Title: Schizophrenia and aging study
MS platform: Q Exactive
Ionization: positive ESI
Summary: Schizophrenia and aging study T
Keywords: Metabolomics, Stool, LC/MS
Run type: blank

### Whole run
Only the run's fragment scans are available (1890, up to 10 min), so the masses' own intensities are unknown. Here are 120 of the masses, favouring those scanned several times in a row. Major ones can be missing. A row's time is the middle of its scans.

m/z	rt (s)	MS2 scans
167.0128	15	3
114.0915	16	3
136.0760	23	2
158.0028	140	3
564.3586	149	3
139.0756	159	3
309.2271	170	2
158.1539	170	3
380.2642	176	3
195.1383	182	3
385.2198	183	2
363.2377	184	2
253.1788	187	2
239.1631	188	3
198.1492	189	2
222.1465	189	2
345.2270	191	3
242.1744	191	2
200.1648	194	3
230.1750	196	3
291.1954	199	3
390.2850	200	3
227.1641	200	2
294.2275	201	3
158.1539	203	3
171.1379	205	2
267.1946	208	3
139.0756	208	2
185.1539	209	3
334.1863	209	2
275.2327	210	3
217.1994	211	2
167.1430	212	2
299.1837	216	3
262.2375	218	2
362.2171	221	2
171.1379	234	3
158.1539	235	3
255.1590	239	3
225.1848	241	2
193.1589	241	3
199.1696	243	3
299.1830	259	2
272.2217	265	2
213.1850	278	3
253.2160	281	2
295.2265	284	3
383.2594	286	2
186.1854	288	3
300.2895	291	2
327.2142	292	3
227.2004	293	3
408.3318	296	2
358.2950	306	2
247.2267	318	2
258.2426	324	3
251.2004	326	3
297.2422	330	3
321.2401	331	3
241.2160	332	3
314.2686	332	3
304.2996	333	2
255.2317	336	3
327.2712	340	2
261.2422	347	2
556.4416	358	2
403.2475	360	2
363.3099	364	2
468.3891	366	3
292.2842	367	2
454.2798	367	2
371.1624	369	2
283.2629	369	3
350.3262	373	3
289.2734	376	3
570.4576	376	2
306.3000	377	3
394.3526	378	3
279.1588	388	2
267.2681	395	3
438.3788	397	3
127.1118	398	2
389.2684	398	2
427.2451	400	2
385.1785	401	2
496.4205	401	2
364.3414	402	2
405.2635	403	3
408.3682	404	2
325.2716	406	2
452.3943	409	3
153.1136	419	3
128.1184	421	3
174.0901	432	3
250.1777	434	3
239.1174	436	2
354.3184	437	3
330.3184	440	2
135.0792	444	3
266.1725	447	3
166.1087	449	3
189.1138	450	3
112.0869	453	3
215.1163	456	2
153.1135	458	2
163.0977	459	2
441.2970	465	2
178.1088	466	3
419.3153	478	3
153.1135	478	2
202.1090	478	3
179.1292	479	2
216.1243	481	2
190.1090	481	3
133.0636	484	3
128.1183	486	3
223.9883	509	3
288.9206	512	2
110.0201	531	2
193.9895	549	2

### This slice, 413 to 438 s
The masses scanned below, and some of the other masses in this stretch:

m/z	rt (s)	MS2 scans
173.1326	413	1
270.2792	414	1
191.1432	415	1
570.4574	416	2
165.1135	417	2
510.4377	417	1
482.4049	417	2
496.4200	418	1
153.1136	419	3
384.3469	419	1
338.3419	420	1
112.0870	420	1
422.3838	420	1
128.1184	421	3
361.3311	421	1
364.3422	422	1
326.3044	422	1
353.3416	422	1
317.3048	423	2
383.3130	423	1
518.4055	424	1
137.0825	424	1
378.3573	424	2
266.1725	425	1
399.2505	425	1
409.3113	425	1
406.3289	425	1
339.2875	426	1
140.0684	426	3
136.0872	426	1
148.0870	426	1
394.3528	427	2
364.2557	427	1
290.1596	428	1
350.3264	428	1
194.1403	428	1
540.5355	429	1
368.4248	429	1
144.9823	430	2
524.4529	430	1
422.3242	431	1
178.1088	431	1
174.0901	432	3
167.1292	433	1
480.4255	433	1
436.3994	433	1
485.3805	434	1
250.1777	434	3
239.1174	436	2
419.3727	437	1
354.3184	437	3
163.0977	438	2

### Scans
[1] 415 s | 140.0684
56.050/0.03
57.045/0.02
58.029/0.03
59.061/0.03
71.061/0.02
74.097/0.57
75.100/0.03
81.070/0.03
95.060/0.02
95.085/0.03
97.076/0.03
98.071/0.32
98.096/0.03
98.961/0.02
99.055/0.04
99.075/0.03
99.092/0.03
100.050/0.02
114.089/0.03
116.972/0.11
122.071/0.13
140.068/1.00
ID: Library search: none. Formula: undetermined. Fragments with one fitting formula: 99.055 C4H7N2O+, 98.071 C4H8N3+, 59.061 C2H7N2+, 56.050 C3H6N+.

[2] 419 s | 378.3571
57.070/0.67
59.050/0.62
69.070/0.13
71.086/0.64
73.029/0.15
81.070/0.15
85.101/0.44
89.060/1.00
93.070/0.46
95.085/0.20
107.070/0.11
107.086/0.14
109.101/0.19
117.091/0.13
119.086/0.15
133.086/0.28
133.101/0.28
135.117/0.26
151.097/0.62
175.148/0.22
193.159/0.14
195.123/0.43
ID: Likely formula C21H44O4 ([M+NH4]+, ion C21H48NO4+). A better scan would help confirm this.
Fragment ions:
- 193.159 C13H21O+
- 175.148 C13H19+
- 151.097 C6H15O4+
- 135.117 C10H15+
- 133.101 C10H13+
- 119.086 C9H11+
- 117.091 C6H13O2+
- 109.101 C8H13+
- 107.086 C8H11+
- 107.070 C4H11O3+
- 95.085 C7H11+
- 93.070 C7H9+
- 85.101 C6H13+
- 81.070 C6H9+
- 73.029 C3H5O2+
- 71.086 C5H11+
- 69.070 C5H9+
- 59.050 C3H7O+
- 57.070 C4H9+
Candidates for C21H44O4 [M+NH4]+, with the chance of each:
- 2-[2-(2-pentadecoxyethoxy)ethoxy]ethanol, CCCCCCCCCCCCCCCOCCOCCOCCO (23%)
- something else (77%)

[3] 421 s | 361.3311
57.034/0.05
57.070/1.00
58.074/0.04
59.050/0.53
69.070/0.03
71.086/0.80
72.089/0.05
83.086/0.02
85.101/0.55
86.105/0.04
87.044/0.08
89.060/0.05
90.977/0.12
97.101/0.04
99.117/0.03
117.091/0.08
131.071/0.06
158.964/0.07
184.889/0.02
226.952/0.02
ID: Comes out with scan 2, and the two masses fit one molecule, C21H44O4, as [M+NH4]+ there and [M+H]+ here. Tentatively 1-[1-(1-dodecoxypropan-2-yloxy)propan-2-yloxy]propan-2-ol, CCCCCCCCCCCCOCC(C)OCC(C)OCC(C)O or a related isomer (C21H44O4, [M+H]+). Class: Organooxygen compounds.
Fragment ions:
- 131.071 C6H11O3+
- 117.091 C6H13O2+
- 87.044 C4H7O2+
- 85.101 C6H13+
- 71.086 C5H11+
- 59.050 C3H7O+
- 57.070 C4H9+
- 57.034 C3H5O+

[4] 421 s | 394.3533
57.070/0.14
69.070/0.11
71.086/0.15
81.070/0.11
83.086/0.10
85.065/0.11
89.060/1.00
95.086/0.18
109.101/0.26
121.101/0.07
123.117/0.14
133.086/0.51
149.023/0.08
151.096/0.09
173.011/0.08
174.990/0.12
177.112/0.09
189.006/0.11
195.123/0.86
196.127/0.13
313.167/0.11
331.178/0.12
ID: Tentatively 2-[2-[2-(2-tridecoxyethoxy)ethoxy]ethoxy]ethanol, CCCCCCCCCCCCCOCCOCCOCCOCCO or a related isomer (C21H44O5, [M+NH4]+). A better scan would help confirm this.
Fragment ions:
- 195.123 C8H19O5+ (C13H29N lost)
- 151.096 C6H15O4+
- 109.101 C8H13+
- 95.086 C7H11+
- 85.065 C5H9O+
- 83.086 C6H11+
- 81.070 C6H9+
- 71.086 C5H11+
- 69.070 C5H9+
- 57.070 C4H9+

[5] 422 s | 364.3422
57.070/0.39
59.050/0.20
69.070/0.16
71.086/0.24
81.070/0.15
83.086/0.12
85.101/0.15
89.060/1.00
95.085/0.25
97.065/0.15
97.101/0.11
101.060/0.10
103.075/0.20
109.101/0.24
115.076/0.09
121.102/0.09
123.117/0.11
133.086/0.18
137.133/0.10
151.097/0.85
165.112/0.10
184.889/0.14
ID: Best ion formula, uncertain: C20H46NO4+.
Fragment ions:
- 165.112 C7H17O4+ (C13H29N lost)
- 151.097 C6H15O4+
- 137.133 C10H17+
- 115.076 C6H11O2+
- 109.101 C8H13+
- 103.075 C5H11O2+
- 101.060 C5H9O2+
- 97.101 C7H13+
- 97.065 C6H9O+
- 95.085 C7H11+
- 85.101 C6H13+
- 83.086 C6H11+
- 81.070 C6H9+
- 71.086 C5H11+
- 69.070 C5H9+
- 59.050 C3H7O+
- 57.070 C4H9+
Candidates for C20H42O4 [M+NH4]+, with the chance of each:
- 2-[2-(2-tetradecoxyethoxy)ethoxy]ethanol, CCCCCCCCCCCCCCOCCOCCOCCO (44%)
- 2-[2-(2-tetradecan-2-yloxyethoxy)ethoxy]ethanol, CCCCCCCCCCCCC(C)OCCOCCOCCO (6%)
- something else (50%)

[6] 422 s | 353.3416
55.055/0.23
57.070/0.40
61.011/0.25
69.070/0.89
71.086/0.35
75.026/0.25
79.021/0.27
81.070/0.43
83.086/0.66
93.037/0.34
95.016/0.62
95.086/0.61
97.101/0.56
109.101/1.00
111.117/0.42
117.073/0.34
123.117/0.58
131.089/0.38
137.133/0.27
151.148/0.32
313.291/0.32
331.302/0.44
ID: Likely formula C23H44O2 ([M+H]+, ion C23H45O2+).
Fragment ions:
- 151.148 C11H19+
- 137.133 C10H17+
- 111.117 C8H15+
- 109.101 C8H13+
- 97.101 C7H13+
- 95.086 C7H11+
- 83.086 C6H11+
- 81.070 C6H9+
- 71.086 C5H11+
- 69.070 C5H9+
- 57.070 C4H9+
- 55.055 C4H7+

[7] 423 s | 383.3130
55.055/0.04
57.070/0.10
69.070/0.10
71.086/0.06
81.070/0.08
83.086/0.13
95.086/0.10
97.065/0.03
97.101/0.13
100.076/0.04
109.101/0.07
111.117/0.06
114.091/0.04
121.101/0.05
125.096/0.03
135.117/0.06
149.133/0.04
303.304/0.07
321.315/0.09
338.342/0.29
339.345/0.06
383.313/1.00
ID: Comes out with scan 3, and together they fit one molecule, C21H44O4, as [M+H]+ there and [M+Na]+ here. So this ion is probably C21H44NaO4+.
Fragment ions:
- 383.313 C21H44NaO4+ precursor
- 149.133 C11H17+
- 135.117 C10H15+
- 125.096 C8H13O+
- 111.117 C8H15+
- 109.101 C8H13+
- 97.101 C7H13+
- 97.065 C6H9O+
- 95.086 C7H11+
- 83.086 C6H11+
- 81.070 C6H9+
- 71.086 C5H11+
- 69.070 C5H9+
- 57.070 C4H9+
- 55.055 C4H7+

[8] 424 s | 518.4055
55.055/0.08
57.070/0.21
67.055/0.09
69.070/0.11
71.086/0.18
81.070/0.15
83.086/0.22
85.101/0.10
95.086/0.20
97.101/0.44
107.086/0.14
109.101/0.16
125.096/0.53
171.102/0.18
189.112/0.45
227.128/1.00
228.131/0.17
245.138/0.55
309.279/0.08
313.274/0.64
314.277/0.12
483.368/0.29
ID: Best ion formula, uncertain: C28H56NO7+.
Fragment ions:
- 483.368 C28H51O6+ (H2O + NH3 lost)
- 313.274 C19H37O3+
- 309.279 C20H37O2+
- 245.138 C12H21O5+
- 227.128 C12H19O4+
- 189.112 C9H17O4+
- 171.102 C9H15O3+
- 125.096 C8H13O+
- 109.101 C8H13+
- 107.086 C8H11+
- 97.101 C7H13+
- 95.086 C7H11+
- 85.101 C6H13+
- 83.086 C6H11+
- 81.070 C6H9+
- 71.086 C5H11+
- 69.070 C5H9+
- 67.055 C5H7+
- 57.070 C4H9+
- 55.055 C4H7+

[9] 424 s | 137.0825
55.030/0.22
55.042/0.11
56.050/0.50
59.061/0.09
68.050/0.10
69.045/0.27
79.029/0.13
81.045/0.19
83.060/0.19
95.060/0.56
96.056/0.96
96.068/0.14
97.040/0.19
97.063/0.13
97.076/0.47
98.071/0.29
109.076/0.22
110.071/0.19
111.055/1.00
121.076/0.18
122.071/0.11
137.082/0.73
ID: Ion formula C6H9N4+; adduct and structure open.
Fragment ions:
- 137.082 C6H9N4+ precursor
- 110.071 C5H8N3+ (HCN lost)
- 98.071 C4H8N3+ (C2HN lost)
- 97.076 C5H9N2+ (CN2 lost)
- 96.056 C4H6N3+ (C2H3N lost)
- 95.060 C5H7N2+ (CH2N2 lost)
- 83.060 C4H7N2+ (C2H2N2 lost)
- 81.045 C4H5N2+ (C2H4N2 lost)
- 79.029 C4H3N2+ (C2H6N2 lost)
- 69.045 C3H5N2+ (C3H4N2 lost)
- 68.050 C4H6N+ (C2H3N3 lost)
- 59.061 C2H7N2+ (C4H2N2 lost)
- 56.050 C3H6N+ (C3H3N3 lost)
- 55.030 C2H3N2+ (C4H6N2 lost)

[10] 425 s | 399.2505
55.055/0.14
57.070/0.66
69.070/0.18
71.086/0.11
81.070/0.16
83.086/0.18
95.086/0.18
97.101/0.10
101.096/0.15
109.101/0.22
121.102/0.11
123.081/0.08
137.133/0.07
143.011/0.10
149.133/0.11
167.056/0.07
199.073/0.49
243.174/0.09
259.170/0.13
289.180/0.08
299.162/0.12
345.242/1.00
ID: Ion formula C18H40O7P+; adduct and structure open.
Fragment ions:
- 299.162 C12H28O6P+ (C6H12O lost)
- 199.073 C6H16O5P+
- 149.133 C11H17+
- 143.011 C2H8O5P+
- 137.133 C10H17+
- 109.101 C8H13+
- 101.096 C6H13O+
- 97.101 C7H13+
- 95.086 C7H11+
- 83.086 C6H11+
- 81.070 C6H9+
- 71.086 C5H11+
- 69.070 C5H9+
- 57.070 C4H9+
- 55.055 C4H7+

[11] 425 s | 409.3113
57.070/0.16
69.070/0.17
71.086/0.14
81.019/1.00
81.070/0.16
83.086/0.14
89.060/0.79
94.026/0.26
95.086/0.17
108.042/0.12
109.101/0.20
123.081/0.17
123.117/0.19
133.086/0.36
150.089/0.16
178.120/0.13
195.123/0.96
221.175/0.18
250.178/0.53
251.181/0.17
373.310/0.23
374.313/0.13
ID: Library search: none. Formula: undetermined. Fragments with one fitting formula: 133.086 C6H13O3+, 109.101 C8H13+, 95.086 C7H11+, 89.060 C4H9O2+, 83.086 C6H11+, 81.070 C6H9+, 71.086 C5H11+, 69.070 C5H9+, 57.070 C4H9+. Commonly read as 133.086 (polyethylene glycol unit), 89.060 (polyethylene glycol unit), though other structures fit.

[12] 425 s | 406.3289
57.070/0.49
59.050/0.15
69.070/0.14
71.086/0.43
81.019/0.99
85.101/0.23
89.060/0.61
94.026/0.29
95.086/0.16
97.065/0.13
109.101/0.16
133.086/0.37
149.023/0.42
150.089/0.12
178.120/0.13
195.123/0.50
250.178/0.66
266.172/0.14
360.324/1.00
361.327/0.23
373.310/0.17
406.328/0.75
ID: Best ion formula, uncertain: C23H45NNaO3+.
Fragment ions:
- 406.328 C23H45NNaO3+ precursor
- 360.324 C22H43NNaO+ (CH2O2 lost)
- 250.178 C13H25NNaO2+ (C10H20O lost)
- 178.120 C9H17NNaO+
- 150.089 C7H13NNaO+
- 109.101 C8H13+
- 97.065 C6H9O+
- 95.086 C7H11+
- 94.026 C3H5NNaO+
- 85.101 C6H13+
- 71.086 C5H11+
- 69.070 C5H9+
- 59.050 C3H7O+
- 57.070 C4H9+
Candidates for C23H45NO3 [M+Na]+, with the chance of each:
- Serinolamide A, CCCCCCCCCCCCCC=CCCC(=O)N(C)C(CO)COC (10%)
- N-Stearoyl valine, CCCCCCCCCCCCCCCCCC(=O)NC(C(=O)O)C(C)C (4%)
- 11-(dodecanoylamino)undecanoic acid, CCCCCCCCCCCC(=O)NCCCCCCCCCCC(=O)O (4%)
- something else (82%)

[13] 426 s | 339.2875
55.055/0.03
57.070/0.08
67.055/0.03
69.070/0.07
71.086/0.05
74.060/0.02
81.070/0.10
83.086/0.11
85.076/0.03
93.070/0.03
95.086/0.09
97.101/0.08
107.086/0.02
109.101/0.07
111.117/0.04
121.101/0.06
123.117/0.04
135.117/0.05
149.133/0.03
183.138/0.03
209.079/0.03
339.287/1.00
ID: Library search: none. Formula: undetermined. Fragments with one fitting formula: 149.133 C11H17+, 135.117 C10H15+, 111.117 C8H15+, 109.101 C8H13+, 107.086 C8H11+, 97.101 C7H13+, 95.086 C7H11+, 93.070 C7H9+, 85.076 C4H9N2+, 83.086 C6H11+, 81.070 C6H9+, 74.060 C3H8NO+, 71.086 C5H11+, 69.070 C5H9+, 67.055 C5H7+, 57.070 C4H9+, 55.055 C4H7+.

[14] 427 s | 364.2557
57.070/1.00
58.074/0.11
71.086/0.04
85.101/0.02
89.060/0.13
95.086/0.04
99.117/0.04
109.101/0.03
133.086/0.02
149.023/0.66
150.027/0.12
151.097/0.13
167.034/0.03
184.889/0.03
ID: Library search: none. Formula: undetermined. Fragments with one fitting formula: 151.097 C6H15O4+, 89.060 C4H9O2+, 57.070 C4H9+.

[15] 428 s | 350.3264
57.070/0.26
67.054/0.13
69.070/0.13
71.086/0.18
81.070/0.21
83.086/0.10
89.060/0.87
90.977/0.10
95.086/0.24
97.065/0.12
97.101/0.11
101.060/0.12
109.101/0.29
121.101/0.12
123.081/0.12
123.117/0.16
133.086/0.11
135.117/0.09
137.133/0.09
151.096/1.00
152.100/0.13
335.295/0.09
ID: Tentatively 2-[2-(2-tridecoxyethoxy)ethoxy]ethanol, CCCCCCCCCCCCCOCCOCCOCCO or a related isomer (C19H40O4, [M+NH4]+).
Fragment ions:
- 151.096 C6H15O4+ (C13H29N lost)
- 137.133 C10H17+
- 135.117 C10H15+
- 109.101 C8H13+
- 101.060 C5H9O2+
- 97.101 C7H13+
- 97.065 C6H9O+
- 95.086 C7H11+
- 83.086 C6H11+
- 81.070 C6H9+
- 71.086 C5H11+
- 69.070 C5H9+
- 67.054 C5H7+
- 57.070 C4H9+
Candidates for C19H40O4 [M+NH4]+, with the chance of each:
- 2-[2-(2-tridecoxyethoxy)ethoxy]ethanol, CCCCCCCCCCCCCOCCOCCOCCO (38%)
- 2-[2-(2-tridecan-2-yloxyethoxy)ethoxy]ethanol, CCCCCCCCCCCC(C)OCCOCCOCCO (5%)
- 2-[2-[2-(11-methyldodecoxy)ethoxy]ethoxy]ethanol, CC(C)CCCCCCCCCCOCCOCCOCCO (4%)
- something else (53%)

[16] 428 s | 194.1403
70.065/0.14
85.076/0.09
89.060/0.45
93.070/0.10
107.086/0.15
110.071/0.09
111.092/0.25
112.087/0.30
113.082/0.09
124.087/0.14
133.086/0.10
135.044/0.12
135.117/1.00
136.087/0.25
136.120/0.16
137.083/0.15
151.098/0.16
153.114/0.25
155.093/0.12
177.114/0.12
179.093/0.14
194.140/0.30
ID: Best ion formula, uncertain: C9H16N5+. A better scan would help confirm this.
Fragment ions:
- 194.140 C9H16N5+ precursor
- 153.114 C7H13N4+ (C2H3N lost)
- 151.098 C7H11N4+ (C2H5N lost)
- 137.083 C6H9N4+ (C3H7N lost)
- 136.087 C7H10N3+ (C2H6N2 lost)
- 124.087 C6H10N3+ (C3H6N2 lost)
- 113.082 C4H9N4+ (C5H7N lost)
- 112.087 C5H10N3+ (C4H6N2 lost)
- 111.092 C6H11N2+ (C3H5N3 lost)
- 110.071 C5H8N3+ (C4H8N2 lost)
- 85.076 C4H9N2+ (C5H7N3 lost)
- 70.065 C4H8N+ (C5H8N4 lost)

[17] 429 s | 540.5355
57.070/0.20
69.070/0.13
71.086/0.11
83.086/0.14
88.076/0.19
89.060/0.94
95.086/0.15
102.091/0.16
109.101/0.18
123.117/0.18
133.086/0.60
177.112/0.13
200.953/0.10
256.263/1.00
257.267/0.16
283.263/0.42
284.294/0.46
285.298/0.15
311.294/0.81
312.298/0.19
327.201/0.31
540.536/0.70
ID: Best ion formula, uncertain: C34H70NO3+.
Fragment ions:
- 540.536 C34H70NO3+ precursor
- 311.294 C20H39O2+
- 284.294 C18H38NO+
- 283.263 C18H35O2+
- 256.263 C16H34NO+
- 109.101 C8H13+
- 95.086 C7H11+
- 83.086 C6H11+
- 71.086 C5H11+
- 69.070 C5H9+
- 57.070 C4H9+

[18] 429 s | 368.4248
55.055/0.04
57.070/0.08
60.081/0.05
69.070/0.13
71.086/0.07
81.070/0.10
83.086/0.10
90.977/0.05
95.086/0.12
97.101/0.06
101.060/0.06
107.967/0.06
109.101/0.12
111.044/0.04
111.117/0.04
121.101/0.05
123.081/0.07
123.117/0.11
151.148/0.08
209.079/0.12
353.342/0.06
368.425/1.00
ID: Best ion formula, uncertain: C25H54N+.

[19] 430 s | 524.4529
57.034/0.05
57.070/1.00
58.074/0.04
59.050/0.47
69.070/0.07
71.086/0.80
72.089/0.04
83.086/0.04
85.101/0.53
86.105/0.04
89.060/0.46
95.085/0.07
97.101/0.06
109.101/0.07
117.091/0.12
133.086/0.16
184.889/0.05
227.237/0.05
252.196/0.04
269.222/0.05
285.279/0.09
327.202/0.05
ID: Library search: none. Formula: undetermined. Fragments with one fitting formula: 133.086 C6H13O3+, 117.091 C6H13O2+, 109.101 C8H13+, 97.101 C7H13+, 95.085 C7H11+, 89.060 C4H9O2+, 85.101 C6H13+, 71.086 C5H11+, 69.070 C5H9+, 59.050 C3H7O+, 57.070 C4H9+. Commonly read as 133.086 (polyethylene glycol unit), 89.060 (polyethylene glycol unit), though other structures fit.

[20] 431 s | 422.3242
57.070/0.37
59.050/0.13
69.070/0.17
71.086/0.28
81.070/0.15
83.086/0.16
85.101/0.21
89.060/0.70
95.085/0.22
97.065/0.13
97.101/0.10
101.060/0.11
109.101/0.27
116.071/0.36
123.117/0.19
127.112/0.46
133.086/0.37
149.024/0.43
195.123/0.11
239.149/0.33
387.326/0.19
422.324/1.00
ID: Best ion formula, uncertain: C23H45NNaO4+. Another ion of the same compound would help confirm this.
Fragment ions:
- 422.324 C23H45NNaO4+ precursor
- 127.112 C8H15O+
- 116.071 C5H10NO2+
- 109.101 C8H13+
- 101.060 C5H9O2+
- 97.101 C7H13+
- 97.065 C6H9O+
- 95.085 C7H11+
- 85.101 C6H13+
- 83.086 C6H11+
- 81.070 C6H9+
- 71.086 C5H11+
- 69.070 C5H9+
- 59.050 C3H7O+
- 57.070 C4H9+

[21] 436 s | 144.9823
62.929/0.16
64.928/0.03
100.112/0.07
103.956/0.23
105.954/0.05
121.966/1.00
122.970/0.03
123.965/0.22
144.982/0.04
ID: Likely inorganic or metal-containing ion.

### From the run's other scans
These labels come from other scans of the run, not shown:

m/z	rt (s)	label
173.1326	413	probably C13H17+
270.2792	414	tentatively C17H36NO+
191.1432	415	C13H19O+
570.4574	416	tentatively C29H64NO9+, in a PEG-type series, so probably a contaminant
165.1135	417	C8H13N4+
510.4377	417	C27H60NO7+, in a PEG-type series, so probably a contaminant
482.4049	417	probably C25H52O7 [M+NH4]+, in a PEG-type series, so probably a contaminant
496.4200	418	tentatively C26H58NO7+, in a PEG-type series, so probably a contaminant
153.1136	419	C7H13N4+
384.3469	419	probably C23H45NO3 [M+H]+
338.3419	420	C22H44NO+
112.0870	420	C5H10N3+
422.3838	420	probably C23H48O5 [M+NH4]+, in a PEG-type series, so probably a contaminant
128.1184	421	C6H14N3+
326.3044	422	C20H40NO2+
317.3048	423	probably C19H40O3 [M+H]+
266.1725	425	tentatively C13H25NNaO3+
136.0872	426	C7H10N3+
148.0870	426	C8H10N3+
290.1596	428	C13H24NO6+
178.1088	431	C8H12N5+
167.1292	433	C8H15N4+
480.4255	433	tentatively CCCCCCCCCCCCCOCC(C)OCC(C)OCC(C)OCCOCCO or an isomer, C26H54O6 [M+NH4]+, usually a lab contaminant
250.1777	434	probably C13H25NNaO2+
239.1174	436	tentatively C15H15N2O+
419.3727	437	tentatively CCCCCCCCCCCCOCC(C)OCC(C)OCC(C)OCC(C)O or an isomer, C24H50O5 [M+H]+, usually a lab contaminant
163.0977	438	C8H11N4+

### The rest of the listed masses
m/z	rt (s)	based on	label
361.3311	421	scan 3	tentatively 1-[1-(1-dodecoxypropan-2-yloxy)propan-2-yloxy]propan-2-ol or an isomer, C21H44O4 [M+H]+, usually a lab contaminant
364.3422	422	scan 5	tentatively C20H46NO4+, in a PEG-type series, so probably a contaminant
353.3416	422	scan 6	probably C23H44O2 [M+H]+
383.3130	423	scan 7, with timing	probably [M+Na]+ of the molecule that gives 361.3311 (C21H44O4), usually a lab contaminant
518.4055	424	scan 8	tentatively C28H56NO7+
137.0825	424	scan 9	C6H9N4+
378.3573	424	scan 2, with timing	probably [M+NH4]+ of the molecule that gives 361.3311 (C21H44O4), usually a lab contaminant
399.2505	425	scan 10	C18H40O7P+
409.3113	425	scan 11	unlabelled
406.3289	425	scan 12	tentatively C23H45NNaO3+
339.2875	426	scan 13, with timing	probably [M+Na]+ of the molecule that gives 317.3048 (C19H40O3)
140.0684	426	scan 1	unlabelled
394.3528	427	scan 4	tentatively 2-[2-[2-(2-tridecoxyethoxy)ethoxy]ethoxy]ethanol or an isomer, C21H44O5 [M+NH4]+, usually a lab contaminant
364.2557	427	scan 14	unlabelled
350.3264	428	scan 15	tentatively 2-[2-(2-tridecoxyethoxy)ethoxy]ethanol or an isomer, C19H40O4 [M+NH4]+, usually a lab contaminant
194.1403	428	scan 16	tentatively C9H16N5+
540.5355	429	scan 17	tentatively C34H70NO3+
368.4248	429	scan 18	tentatively C25H54N+
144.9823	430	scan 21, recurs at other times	probably an inorganic or metal-containing ion (perhaps background, or a peak's tail)
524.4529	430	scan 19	unlabelled
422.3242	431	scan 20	tentatively C23H45NNaO4+
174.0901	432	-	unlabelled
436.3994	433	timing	probably [M+NH4]+ of the molecule that gives 419.3727 (tentatively CCCCCCCCCCCCOCC(C)OCC(C)OCC(C)OCC(C)O or an isomer), usually a lab contaminant
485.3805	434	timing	probably [M+Na]+ of the molecule that gives 480.4255 (tentatively CCCCCCCCCCCCCOCC(C)OCC(C)OCC(C)OCCOCCO or an isomer), usually a lab contaminant
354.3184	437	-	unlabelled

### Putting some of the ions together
- At 421 s, 3 masses probably come from one molecule, tentatively 1-[1-(1-dodecoxypropan-2-yloxy)propan-2-yloxy]propan-2-ol or an isomer (C21H44O4), usually a lab contaminant: 361.3311 [M+H]+, 383.3130 [M+Na]+ and 378.3573 [M+NH4]+.
- At 423 s, 2 masses probably come from one molecule, C19H40O3: 317.3048 [M+H]+ and 339.2875 [M+Na]+.
- At 433 s, 2 masses probably come from one molecule, tentatively CCCCCCCCCCCCCOCC(C)OCC(C)OCC(C)OCCOCCO or an isomer (C26H54O6), usually a lab contaminant: 480.4255 [M+NH4]+ and 485.3805 [M+Na]+.
- At 437 s, 2 masses probably come from one molecule, tentatively CCCCCCCCCCCCOCC(C)OCC(C)OCC(C)OCC(C)O or an isomer (C24H50O5), usually a lab contaminant: 419.3727 [M+H]+ and 436.3994 [M+NH4]+.